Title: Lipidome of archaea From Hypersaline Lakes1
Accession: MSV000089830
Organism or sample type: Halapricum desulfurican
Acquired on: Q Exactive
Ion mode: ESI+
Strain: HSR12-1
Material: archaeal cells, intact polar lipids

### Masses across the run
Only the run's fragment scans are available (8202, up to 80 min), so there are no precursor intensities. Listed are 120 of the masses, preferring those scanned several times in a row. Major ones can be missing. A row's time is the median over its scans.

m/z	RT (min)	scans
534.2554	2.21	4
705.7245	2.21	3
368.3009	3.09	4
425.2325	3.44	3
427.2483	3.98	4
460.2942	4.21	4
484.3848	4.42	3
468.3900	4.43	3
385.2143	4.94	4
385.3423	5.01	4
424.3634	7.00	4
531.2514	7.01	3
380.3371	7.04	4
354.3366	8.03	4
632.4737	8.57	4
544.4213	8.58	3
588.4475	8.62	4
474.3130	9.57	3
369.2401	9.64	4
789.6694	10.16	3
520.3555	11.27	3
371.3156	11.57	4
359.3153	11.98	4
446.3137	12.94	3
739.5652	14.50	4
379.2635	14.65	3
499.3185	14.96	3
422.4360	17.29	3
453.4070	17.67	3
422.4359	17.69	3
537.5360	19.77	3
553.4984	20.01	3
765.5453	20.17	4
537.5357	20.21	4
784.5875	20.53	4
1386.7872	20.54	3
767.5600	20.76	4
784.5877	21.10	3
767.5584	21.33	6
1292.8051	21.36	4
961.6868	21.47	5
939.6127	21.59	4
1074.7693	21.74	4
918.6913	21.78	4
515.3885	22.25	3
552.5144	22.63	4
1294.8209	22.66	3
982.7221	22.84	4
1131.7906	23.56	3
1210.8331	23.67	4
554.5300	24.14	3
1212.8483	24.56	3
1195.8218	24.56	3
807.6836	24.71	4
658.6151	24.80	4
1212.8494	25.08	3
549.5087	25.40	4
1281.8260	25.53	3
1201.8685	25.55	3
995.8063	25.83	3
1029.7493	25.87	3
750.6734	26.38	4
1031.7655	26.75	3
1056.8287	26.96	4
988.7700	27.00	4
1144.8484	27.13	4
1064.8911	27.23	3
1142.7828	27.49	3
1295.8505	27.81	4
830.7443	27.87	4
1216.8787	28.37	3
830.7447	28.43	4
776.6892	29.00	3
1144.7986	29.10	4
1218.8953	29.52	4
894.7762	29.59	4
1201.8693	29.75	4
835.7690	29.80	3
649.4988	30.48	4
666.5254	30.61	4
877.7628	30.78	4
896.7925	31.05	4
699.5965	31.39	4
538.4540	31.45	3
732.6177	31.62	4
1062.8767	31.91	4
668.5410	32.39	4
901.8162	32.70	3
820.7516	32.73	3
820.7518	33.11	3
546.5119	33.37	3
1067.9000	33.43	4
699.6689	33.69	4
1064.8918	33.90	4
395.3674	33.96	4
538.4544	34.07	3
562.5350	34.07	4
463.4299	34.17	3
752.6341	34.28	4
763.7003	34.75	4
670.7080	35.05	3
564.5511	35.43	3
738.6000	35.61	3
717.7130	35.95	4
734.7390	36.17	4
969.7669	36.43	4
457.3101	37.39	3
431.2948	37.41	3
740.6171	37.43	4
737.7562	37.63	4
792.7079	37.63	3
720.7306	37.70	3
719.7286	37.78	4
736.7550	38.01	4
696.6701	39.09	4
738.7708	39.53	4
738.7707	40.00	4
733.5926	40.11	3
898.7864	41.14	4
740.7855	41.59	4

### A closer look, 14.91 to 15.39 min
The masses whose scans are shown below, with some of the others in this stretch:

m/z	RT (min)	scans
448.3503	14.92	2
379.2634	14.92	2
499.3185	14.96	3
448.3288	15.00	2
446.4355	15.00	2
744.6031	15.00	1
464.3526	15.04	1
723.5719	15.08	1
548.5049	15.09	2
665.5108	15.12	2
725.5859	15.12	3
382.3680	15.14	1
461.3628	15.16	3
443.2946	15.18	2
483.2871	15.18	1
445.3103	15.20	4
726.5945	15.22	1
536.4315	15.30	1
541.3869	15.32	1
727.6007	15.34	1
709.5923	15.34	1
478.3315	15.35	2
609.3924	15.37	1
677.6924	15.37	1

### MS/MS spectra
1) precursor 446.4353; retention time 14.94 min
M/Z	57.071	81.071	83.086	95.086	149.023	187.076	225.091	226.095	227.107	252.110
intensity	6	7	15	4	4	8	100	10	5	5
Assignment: Small ions: 83.086 C6H11+, 81.071 C6H9+.

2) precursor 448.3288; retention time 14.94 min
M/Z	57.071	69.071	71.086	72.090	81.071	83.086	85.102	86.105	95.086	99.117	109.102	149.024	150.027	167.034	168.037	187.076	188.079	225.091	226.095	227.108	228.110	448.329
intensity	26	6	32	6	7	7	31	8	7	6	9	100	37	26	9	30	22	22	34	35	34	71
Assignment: Small ions: 149.024 C8H5O3+, 109.102 C8H13+, 99.117 C7H15+, 95.086 C7H11+, 85.102 C6H13+, 83.086 C6H11+, 81.071 C6H9+, 71.086 C5H11+, 69.071 C5H9+. Commonly read as 149.024 (phthalate), though other structures fit.

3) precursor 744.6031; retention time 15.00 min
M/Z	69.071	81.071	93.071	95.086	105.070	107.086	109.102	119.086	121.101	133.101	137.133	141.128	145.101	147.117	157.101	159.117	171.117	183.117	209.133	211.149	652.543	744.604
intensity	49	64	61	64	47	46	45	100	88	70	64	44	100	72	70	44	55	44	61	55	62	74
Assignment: Small ions: 171.117 C13H15+, 159.117 C12H15+, 145.101 C11H13+, 141.128 C9H17O+, 121.101 C9H13+, 119.086 C9H11+, 109.102 C8H13+, 107.086 C8H11+, 105.070 C8H9+, 95.086 C7H11+, 93.071 C7H9+, 81.071 C6H9+, 69.071 C5H9+.

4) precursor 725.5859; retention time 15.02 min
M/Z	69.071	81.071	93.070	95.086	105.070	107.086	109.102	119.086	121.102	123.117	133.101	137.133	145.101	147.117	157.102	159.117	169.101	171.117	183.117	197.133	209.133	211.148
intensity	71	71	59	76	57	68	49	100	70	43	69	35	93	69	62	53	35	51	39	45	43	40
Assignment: Small ions: 159.117 C12H15+, 157.102 C12H13+, 145.101 C11H13+, 137.133 C10H17+, 133.101 C10H13+, 123.117 C9H15+, 121.102 C9H13+, 119.086 C9H11+, 109.102 C8H13+, 107.086 C8H11+, 105.070 C8H9+, 95.086 C7H11+, 93.070 C7H9+, 81.071 C6H9+.

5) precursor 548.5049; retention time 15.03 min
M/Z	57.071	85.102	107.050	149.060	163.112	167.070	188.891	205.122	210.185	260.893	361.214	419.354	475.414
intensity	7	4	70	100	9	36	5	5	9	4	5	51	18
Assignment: [M+NH4]+ of C35H62O3; probably Irganox 1076, CCCCCCCCCCCCCCCCCCOC(=O)CCc1cc(C(C)(C)C)c(O)c(C(C)(C)C)c1 or a near isomer. Class: Fatty Acyls.
Annotated peaks:
419.354 = C27H47O3+
167.070 = C9H11O3+
163.112 = C11H15O+
149.060 = C9H9O2+
107.050 = C7H7O+
85.102 = C6H13+
57.071 = C4H9+

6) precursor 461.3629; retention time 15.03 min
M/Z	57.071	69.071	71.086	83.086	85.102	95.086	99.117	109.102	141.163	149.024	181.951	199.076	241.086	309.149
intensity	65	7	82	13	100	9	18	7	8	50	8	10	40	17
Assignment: [M+H]+ of C29H48O4; a weak lead is CC(C)CCCCCCCCOC(=O)c1ccccc1C(=O)OCCCCCCCC(C)C or something close to it. Class: Benzene and substituted derivatives.
Annotated peaks:
199.076 = C13H11O2+
149.024 = C8H5O3+
109.102 = C8H13+
99.117 = C7H15+
95.086 = C7H11+
85.102 = C6H13+
83.086 = C6H11+
71.086 = C5H11+
69.071 = C5H9+
57.071 = C4H9+
Chance of each structure for C29H48O4 [M+H]+:
0.16 CC(C)CCCCCCCCOC(=O)c1ccccc1C(=O)OCCCCCCCC(C)C
0.08 1-O-decyl 2-O-undecyl benzene-1,2-dicarboxylate, CCCCCCCCCCCOC(=O)c1ccccc1C(=O)OCCCCCCCCCC
0.05 CC(C)CCCCCCCCCCOC(=O)c1ccccc1C(=O)OCCCCCC(C)C
0.04 1-O-decyl 2-O-(9-methyldecyl) benzene-1,2-dicarboxylate, CCCCCCCCCCOC(=O)c1ccccc1C(=O)OCCCCCCCCC(C)C
0.03 2-O-(8-methylnonyl) 1-O-undecyl benzene-1,2-dicarboxylate, CCCCCCCCCCCOC(=O)c1ccccc1C(=O)OCCCCCCCC(C)C
0.64 something else

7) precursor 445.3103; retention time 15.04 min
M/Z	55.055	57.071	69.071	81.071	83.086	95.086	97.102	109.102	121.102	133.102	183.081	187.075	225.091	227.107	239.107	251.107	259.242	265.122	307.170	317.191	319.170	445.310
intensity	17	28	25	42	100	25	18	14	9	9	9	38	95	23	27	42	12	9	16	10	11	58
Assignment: [M+H]+ of C31H40O2; a weak lead is Menaquinone-4, CC(C)=CCCC(C)=CCCC(C)=CCCC(C)=CCC1=C(C)C(=O)c2ccccc2C1=O or something close to it. Class: Prenol lipids.
Annotated peaks:
445.310 = C31H41O2+ precursor
317.191 = C23H25O+
239.107 = C16H15O2+
227.107 = C15H15O2+
225.091 = C15H13O2+
187.075 = C12H11O2+
183.081 = C13H11O+
133.102 = C10H13+
121.102 = C9H13+
109.102 = C8H13+
97.102 = C7H13+
95.086 = C7H11+
83.086 = C6H11+
81.071 = C6H9+
69.071 = C5H9+
57.071 = C4H9+
55.055 = C4H7+
Chance of each structure:
0.34 Menaquinone-4, CC(C)=CCCC(C)=CCCC(C)=CCCC(C)=CCC1=C(C)C(=O)c2ccccc2C1=O as [M+H]+
0.27 CC(C)=CCCC(C)=CCCC(C)=CCCC1(C)C=Cc2c(C)c(O)c3ccccc3c2O1 as [M+H]+
0.05 CC(C)=CCCC(C)=CCCC(C)=CCCC(C)(O)C=Cc1c(C)c(O)c2ccccc2c1O as [M+H-H2O]+
0.34 something else

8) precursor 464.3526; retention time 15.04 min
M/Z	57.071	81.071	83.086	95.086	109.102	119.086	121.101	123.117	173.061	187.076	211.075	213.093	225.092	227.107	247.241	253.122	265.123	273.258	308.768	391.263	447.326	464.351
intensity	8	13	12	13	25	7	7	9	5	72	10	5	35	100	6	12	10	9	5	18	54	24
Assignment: Small ions: 123.117 C9H15+, 121.101 C9H13+, 119.086 C9H11+, 109.102 C8H13+, 95.086 C7H11+, 83.086 C6H11+, 81.071 C6H9+.

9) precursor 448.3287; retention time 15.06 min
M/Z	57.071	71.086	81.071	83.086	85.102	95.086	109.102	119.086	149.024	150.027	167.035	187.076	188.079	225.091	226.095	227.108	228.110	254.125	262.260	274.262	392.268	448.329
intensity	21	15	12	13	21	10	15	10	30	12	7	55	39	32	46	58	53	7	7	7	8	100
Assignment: Neutral losses: C4H8 to 392.268. Small ions: 149.024 C8H5O3+, 119.086 C9H11+, 109.102 C8H13+, 95.086 C7H11+, 85.102 C6H13+, 83.086 C6H11+, 81.071 C6H9+, 71.086 C5H11+. Commonly read as 149.024 (phthalate), though other structures fit.

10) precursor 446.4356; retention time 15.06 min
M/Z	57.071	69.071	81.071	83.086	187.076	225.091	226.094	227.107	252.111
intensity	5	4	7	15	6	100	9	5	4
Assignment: Small ions: 83.086 C6H11+, 81.071 C6H9+.

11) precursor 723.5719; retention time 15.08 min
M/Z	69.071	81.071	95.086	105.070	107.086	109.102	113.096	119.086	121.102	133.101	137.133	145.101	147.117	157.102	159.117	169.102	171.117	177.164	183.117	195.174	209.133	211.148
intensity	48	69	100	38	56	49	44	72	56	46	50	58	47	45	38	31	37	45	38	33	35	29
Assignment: Small ions: 169.102 C13H13+, 157.102 C12H13+, 121.102 C9H13+, 119.086 C9H11+, 113.096 C7H13O+, 109.102 C8H13+, 107.086 C8H11+, 105.070 C8H9+, 95.086 C7H11+, 81.071 C6H9+.

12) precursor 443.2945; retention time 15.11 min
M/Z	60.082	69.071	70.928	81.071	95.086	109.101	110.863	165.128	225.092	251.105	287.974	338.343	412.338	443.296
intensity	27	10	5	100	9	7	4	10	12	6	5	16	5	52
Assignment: Ion formula probably C31H39O2+.
Annotated peaks:
443.296 = C31H39O2+ precursor
225.092 = C15H13O2+
165.128 = C11H17O+
109.101 = C8H13+
95.086 = C7H11+
81.071 = C6H9+
69.071 = C5H9+

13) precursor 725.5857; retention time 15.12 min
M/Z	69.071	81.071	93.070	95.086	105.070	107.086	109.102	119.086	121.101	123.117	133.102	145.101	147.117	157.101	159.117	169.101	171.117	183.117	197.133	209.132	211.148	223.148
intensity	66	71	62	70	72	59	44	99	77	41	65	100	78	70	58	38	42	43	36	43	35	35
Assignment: Small ions: 145.101 C11H13+, 133.102 C10H13+, 123.117 C9H15+, 121.101 C9H13+, 119.086 C9H11+, 109.102 C8H13+, 107.086 C8H11+, 105.070 C8H9+, 95.086 C7H11+, 93.070 C7H9+, 81.071 C6H9+.

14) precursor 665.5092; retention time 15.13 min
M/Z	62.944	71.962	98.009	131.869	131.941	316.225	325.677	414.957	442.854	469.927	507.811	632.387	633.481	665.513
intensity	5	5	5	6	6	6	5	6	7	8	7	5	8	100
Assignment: Reads as inorganic or metal-containing ion.

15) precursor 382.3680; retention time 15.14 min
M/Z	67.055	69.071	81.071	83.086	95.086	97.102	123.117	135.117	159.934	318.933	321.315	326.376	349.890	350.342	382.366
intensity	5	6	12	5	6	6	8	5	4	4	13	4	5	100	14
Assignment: Composition C24H48NO2+; not identified further.

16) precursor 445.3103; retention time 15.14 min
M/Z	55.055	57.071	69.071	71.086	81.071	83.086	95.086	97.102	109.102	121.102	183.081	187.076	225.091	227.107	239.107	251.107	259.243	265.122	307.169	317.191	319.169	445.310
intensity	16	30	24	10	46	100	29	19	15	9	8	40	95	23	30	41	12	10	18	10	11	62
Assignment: [M+H]+ of C31H40O2; a weak lead is Menaquinone-4, CC(C)=CCCC(C)=CCCC(C)=CCCC(C)=CCC1=C(C)C(=O)c2ccccc2C1=O or something close to it. Class: Prenol lipids.
Annotated peaks:
445.310 = C31H41O2+ precursor
317.191 = C23H25O+
259.243 = C19H31+
239.107 = C16H15O2+
227.107 = C15H15O2+
225.091 = C15H13O2+
187.076 = C12H11O2+
183.081 = C13H11O+
121.102 = C9H13+
109.102 = C8H13+
97.102 = C7H13+
95.086 = C7H11+
83.086 = C6H11+
81.071 = C6H9+
71.086 = C5H11+
69.071 = C5H9+
57.071 = C4H9+
55.055 = C4H7+
Chance of each structure:
0.34 Menaquinone-4, CC(C)=CCCC(C)=CCCC(C)=CCCC(C)=CCC1=C(C)C(=O)c2ccccc2C1=O as [M+H]+
0.27 CC(C)=CCCC(C)=CCCC(C)=CCCC1(C)C=Cc2c(C)c(O)c3ccccc3c2O1 as [M+H]+
0.05 CC(C)=CCCC(C)=CCCC(C)=CCCC(C)(O)C=Cc1c(C)c(O)c2ccccc2c1O as [M+H-H2O]+
0.34 something else

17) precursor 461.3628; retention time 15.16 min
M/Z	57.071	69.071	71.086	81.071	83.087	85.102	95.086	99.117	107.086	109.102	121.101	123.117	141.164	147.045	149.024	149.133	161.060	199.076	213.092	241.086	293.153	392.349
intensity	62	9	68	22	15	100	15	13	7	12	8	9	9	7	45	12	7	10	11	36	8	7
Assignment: Ion C29H49O4+, likely [M+H]+ of C29H48O4; structure open.
Annotated peaks:
213.092 = C14H13O2+
199.076 = C13H11O2+
161.060 = C10H9O2+
149.133 = C11H17+
149.024 = C8H5O3+
147.045 = C9H7O2+
141.164 = C10H21+
123.117 = C9H15+
121.101 = C9H13+
109.102 = C8H13+
107.086 = C8H11+
99.117 = C7H15+
95.086 = C7H11+
85.102 = C6H13+
83.087 = C6H11+
81.071 = C6H9+
71.086 = C5H11+
69.071 = C5H9+
57.071 = C4H9+
Chance of each structure for C29H48O4 [M+H]+:
0.06 COC(=O)CCC(C)C1CCC2C3CCC4CC(OC(=O)C(C)C)CCC4(C)C3CCC12C
0.06 COC(=O)CCCCC(C)C1CCC2C3CCC4CC(OC(C)=O)CCC4(C)C3CCC12C
0.05 CC(CCC(=O)OC(C)(C)C)C1CCC2C3CCC4CC(OC=O)CCC4(C)C3CCC12C
0.83 something else

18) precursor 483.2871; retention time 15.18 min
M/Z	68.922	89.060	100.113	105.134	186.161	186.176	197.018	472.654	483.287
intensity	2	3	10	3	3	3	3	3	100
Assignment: Small ions: 100.113 C6H14N+, 89.060 C4H9O2+. Commonly read as 89.060 (polyethylene glycol unit), though other structures fit.

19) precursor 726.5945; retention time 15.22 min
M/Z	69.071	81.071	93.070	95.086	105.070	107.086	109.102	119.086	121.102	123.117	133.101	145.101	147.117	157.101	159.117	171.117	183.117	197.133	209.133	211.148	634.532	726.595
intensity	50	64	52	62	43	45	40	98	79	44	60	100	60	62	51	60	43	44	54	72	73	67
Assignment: Small ions: 157.101 C12H13+, 133.101 C10H13+, 123.117 C9H15+, 121.102 C9H13+, 119.086 C9H11+, 109.102 C8H13+, 107.086 C8H11+, 105.070 C8H9+, 95.086 C7H11+, 93.070 C7H9+, 81.071 C6H9+.

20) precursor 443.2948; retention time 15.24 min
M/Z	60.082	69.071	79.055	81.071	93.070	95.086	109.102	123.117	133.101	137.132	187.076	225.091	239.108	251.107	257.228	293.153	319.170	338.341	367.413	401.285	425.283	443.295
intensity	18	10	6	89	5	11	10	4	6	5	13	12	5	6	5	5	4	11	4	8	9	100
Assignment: Composition C31H39O2+; not identified further. Class: Prenol lipids.
Annotated peaks:
443.295 = C31H39O2+ precursor
401.285 = C29H37O+ (loss of C2H2O)
257.228 = C19H29+
239.108 = C16H15O2+
187.076 = C12H11O2+
137.132 = C10H17+
133.101 = C10H13+
123.117 = C9H15+
109.102 = C8H13+
95.086 = C7H11+
93.070 = C7H9+
81.071 = C6H9+
79.055 = C6H7+
69.071 = C5H9+

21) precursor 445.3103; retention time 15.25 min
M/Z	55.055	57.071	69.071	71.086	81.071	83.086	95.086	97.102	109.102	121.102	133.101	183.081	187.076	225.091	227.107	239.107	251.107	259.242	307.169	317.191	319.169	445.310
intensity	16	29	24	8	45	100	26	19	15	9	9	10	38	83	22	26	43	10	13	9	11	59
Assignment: [M+H]+ of C31H40O2; a weak lead is Menaquinone-4, CC(C)=CCCC(C)=CCCC(C)=CCCC(C)=CCC1=C(C)C(=O)c2ccccc2C1=O or something close to it. Class: Prenol lipids.
Annotated peaks:
445.310 = C31H41O2+ precursor
317.191 = C23H25O+
259.242 = C19H31+
227.107 = C15H15O2+
225.091 = C15H13O2+
187.076 = C12H11O2+
183.081 = C13H11O+
133.101 = C10H13+
121.102 = C9H13+
109.102 = C8H13+
97.102 = C7H13+
95.086 = C7H11+
83.086 = C6H11+
81.071 = C6H9+
71.086 = C5H11+
69.071 = C5H9+
57.071 = C4H9+
55.055 = C4H7+
Chance of each structure:
0.34 Menaquinone-4, CC(C)=CCCC(C)=CCCC(C)=CCCC(C)=CCC1=C(C)C(=O)c2ccccc2C1=O as [M+H]+
0.27 CC(C)=CCCC(C)=CCCC(C)=CCCC1(C)C=Cc2c(C)c(O)c3ccccc3c2O1 as [M+H]+
0.05 CC(C)=CCCC(C)=CCCC(C)=CCCC(C)(O)C=Cc1c(C)c(O)c2ccccc2c1O as [M+H-H2O]+
0.34 something else

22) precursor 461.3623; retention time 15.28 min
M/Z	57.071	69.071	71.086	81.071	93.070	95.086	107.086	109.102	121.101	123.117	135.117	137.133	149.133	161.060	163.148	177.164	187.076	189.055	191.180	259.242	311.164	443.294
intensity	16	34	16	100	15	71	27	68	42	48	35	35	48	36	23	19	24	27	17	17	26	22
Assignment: Ion formula probably C29H49O4+.
Annotated peaks:
191.180 = C14H23+
189.055 = C11H9O3+
187.076 = C12H11O2+
177.164 = C13H21+
163.148 = C12H19+
161.060 = C10H9O2+
149.133 = C11H17+
137.133 = C10H17+
135.117 = C10H15+
123.117 = C9H15+
121.101 = C9H13+
109.102 = C8H13+
107.086 = C8H11+
95.086 = C7H11+
93.070 = C7H9+
81.071 = C6H9+
71.086 = C5H11+
69.071 = C5H9+
57.071 = C4H9+

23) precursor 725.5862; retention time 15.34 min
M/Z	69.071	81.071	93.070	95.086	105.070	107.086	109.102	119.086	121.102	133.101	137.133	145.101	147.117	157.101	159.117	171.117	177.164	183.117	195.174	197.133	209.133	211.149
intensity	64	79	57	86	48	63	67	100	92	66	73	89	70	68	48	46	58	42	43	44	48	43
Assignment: Small ions: 159.117 C12H15+, 133.101 C10H13+, 121.102 C9H13+, 119.086 C9H11+, 109.102 C8H13+, 107.086 C8H11+, 105.070 C8H9+, 95.086 C7H11+, 93.070 C7H9+, 81.071 C6H9+.

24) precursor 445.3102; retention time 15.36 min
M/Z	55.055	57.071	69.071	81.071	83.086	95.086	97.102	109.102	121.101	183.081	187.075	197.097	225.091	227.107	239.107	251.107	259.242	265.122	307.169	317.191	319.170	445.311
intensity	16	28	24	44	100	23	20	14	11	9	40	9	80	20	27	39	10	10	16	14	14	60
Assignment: [M+H]+ of C31H40O2; a weak lead is Menaquinone-4, CC(C)=CCCC(C)=CCCC(C)=CCCC(C)=CCC1=C(C)C(=O)c2ccccc2C1=O or something close to it. Class: Prenol lipids.
Annotated peaks:
445.311 = C31H41O2+ precursor
319.170 = C22H23O2+
317.191 = C23H25O+
239.107 = C16H15O2+
225.091 = C15H13O2+
197.097 = C14H13O+
187.075 = C12H11O2+
183.081 = C13H11O+
121.101 = C9H13+
109.102 = C8H13+
97.102 = C7H13+
95.086 = C7H11+
83.086 = C6H11+
81.071 = C6H9+
69.071 = C5H9+
57.071 = C4H9+
55.055 = C4H7+
Chance of each structure:
0.34 Menaquinone-4, CC(C)=CCCC(C)=CCCC(C)=CCCC(C)=CCC1=C(C)C(=O)c2ccccc2C1=O as [M+H]+
0.27 CC(C)=CCCC(C)=CCCC(C)=CCCC1(C)C=Cc2c(C)c(O)c3ccccc3c2O1 as [M+H]+
0.05 CC(C)=CCCC(C)=CCCC(C)=CCCC(C)(O)C=Cc1c(C)c(O)c2ccccc2c1O as [M+H-H2O]+
0.34 something else

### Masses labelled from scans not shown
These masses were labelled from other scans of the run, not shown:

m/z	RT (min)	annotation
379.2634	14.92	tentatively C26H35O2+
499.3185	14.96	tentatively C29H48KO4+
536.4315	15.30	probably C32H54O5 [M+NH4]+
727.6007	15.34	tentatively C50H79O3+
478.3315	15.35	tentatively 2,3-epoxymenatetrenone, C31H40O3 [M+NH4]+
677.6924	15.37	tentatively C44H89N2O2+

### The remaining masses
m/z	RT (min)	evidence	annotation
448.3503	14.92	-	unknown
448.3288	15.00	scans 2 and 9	unknown
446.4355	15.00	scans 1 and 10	unknown
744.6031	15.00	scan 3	unknown
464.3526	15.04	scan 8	unknown
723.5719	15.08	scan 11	unknown
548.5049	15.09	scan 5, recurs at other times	likely Irganox 1076 or an isomer, C35H62O3 [M+NH4]+, usually a lab contaminant (perhaps background, or a peak's tail)
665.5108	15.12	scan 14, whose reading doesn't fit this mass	unknown
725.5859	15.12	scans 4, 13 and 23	unknown
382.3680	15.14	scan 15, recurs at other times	probably C24H48NO2+ (perhaps background, or a peak's tail)
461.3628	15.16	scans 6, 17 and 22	tentatively CC(C)CCCCCCCCOC(=O)c1ccccc1C(=O)OCCCCCCCC(C)C or an isomer, C29H48O4 [M+H]+, usually a lab contaminant
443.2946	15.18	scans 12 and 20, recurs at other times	tentatively C31H39O2+ (perhaps background, or a peak's tail)
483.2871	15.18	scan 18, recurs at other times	unknown (perhaps background, or a peak's tail)
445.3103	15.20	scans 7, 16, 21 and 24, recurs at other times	tentatively Menaquinone-4 or an isomer, C31H40O2 [M+H]+ (perhaps background, or a peak's tail)
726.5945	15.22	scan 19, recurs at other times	unknown (perhaps background, or a peak's tail)
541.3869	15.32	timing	probably [M+Na]+ of the molecule that gives 536.4315 (C32H54O5)
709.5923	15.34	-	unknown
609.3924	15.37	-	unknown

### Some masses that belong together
- At 15.30 min, 2 masses probably come from one molecule, C32H54O5: 536.4315 [M+NH4]+ and 541.3869 [M+Na]+.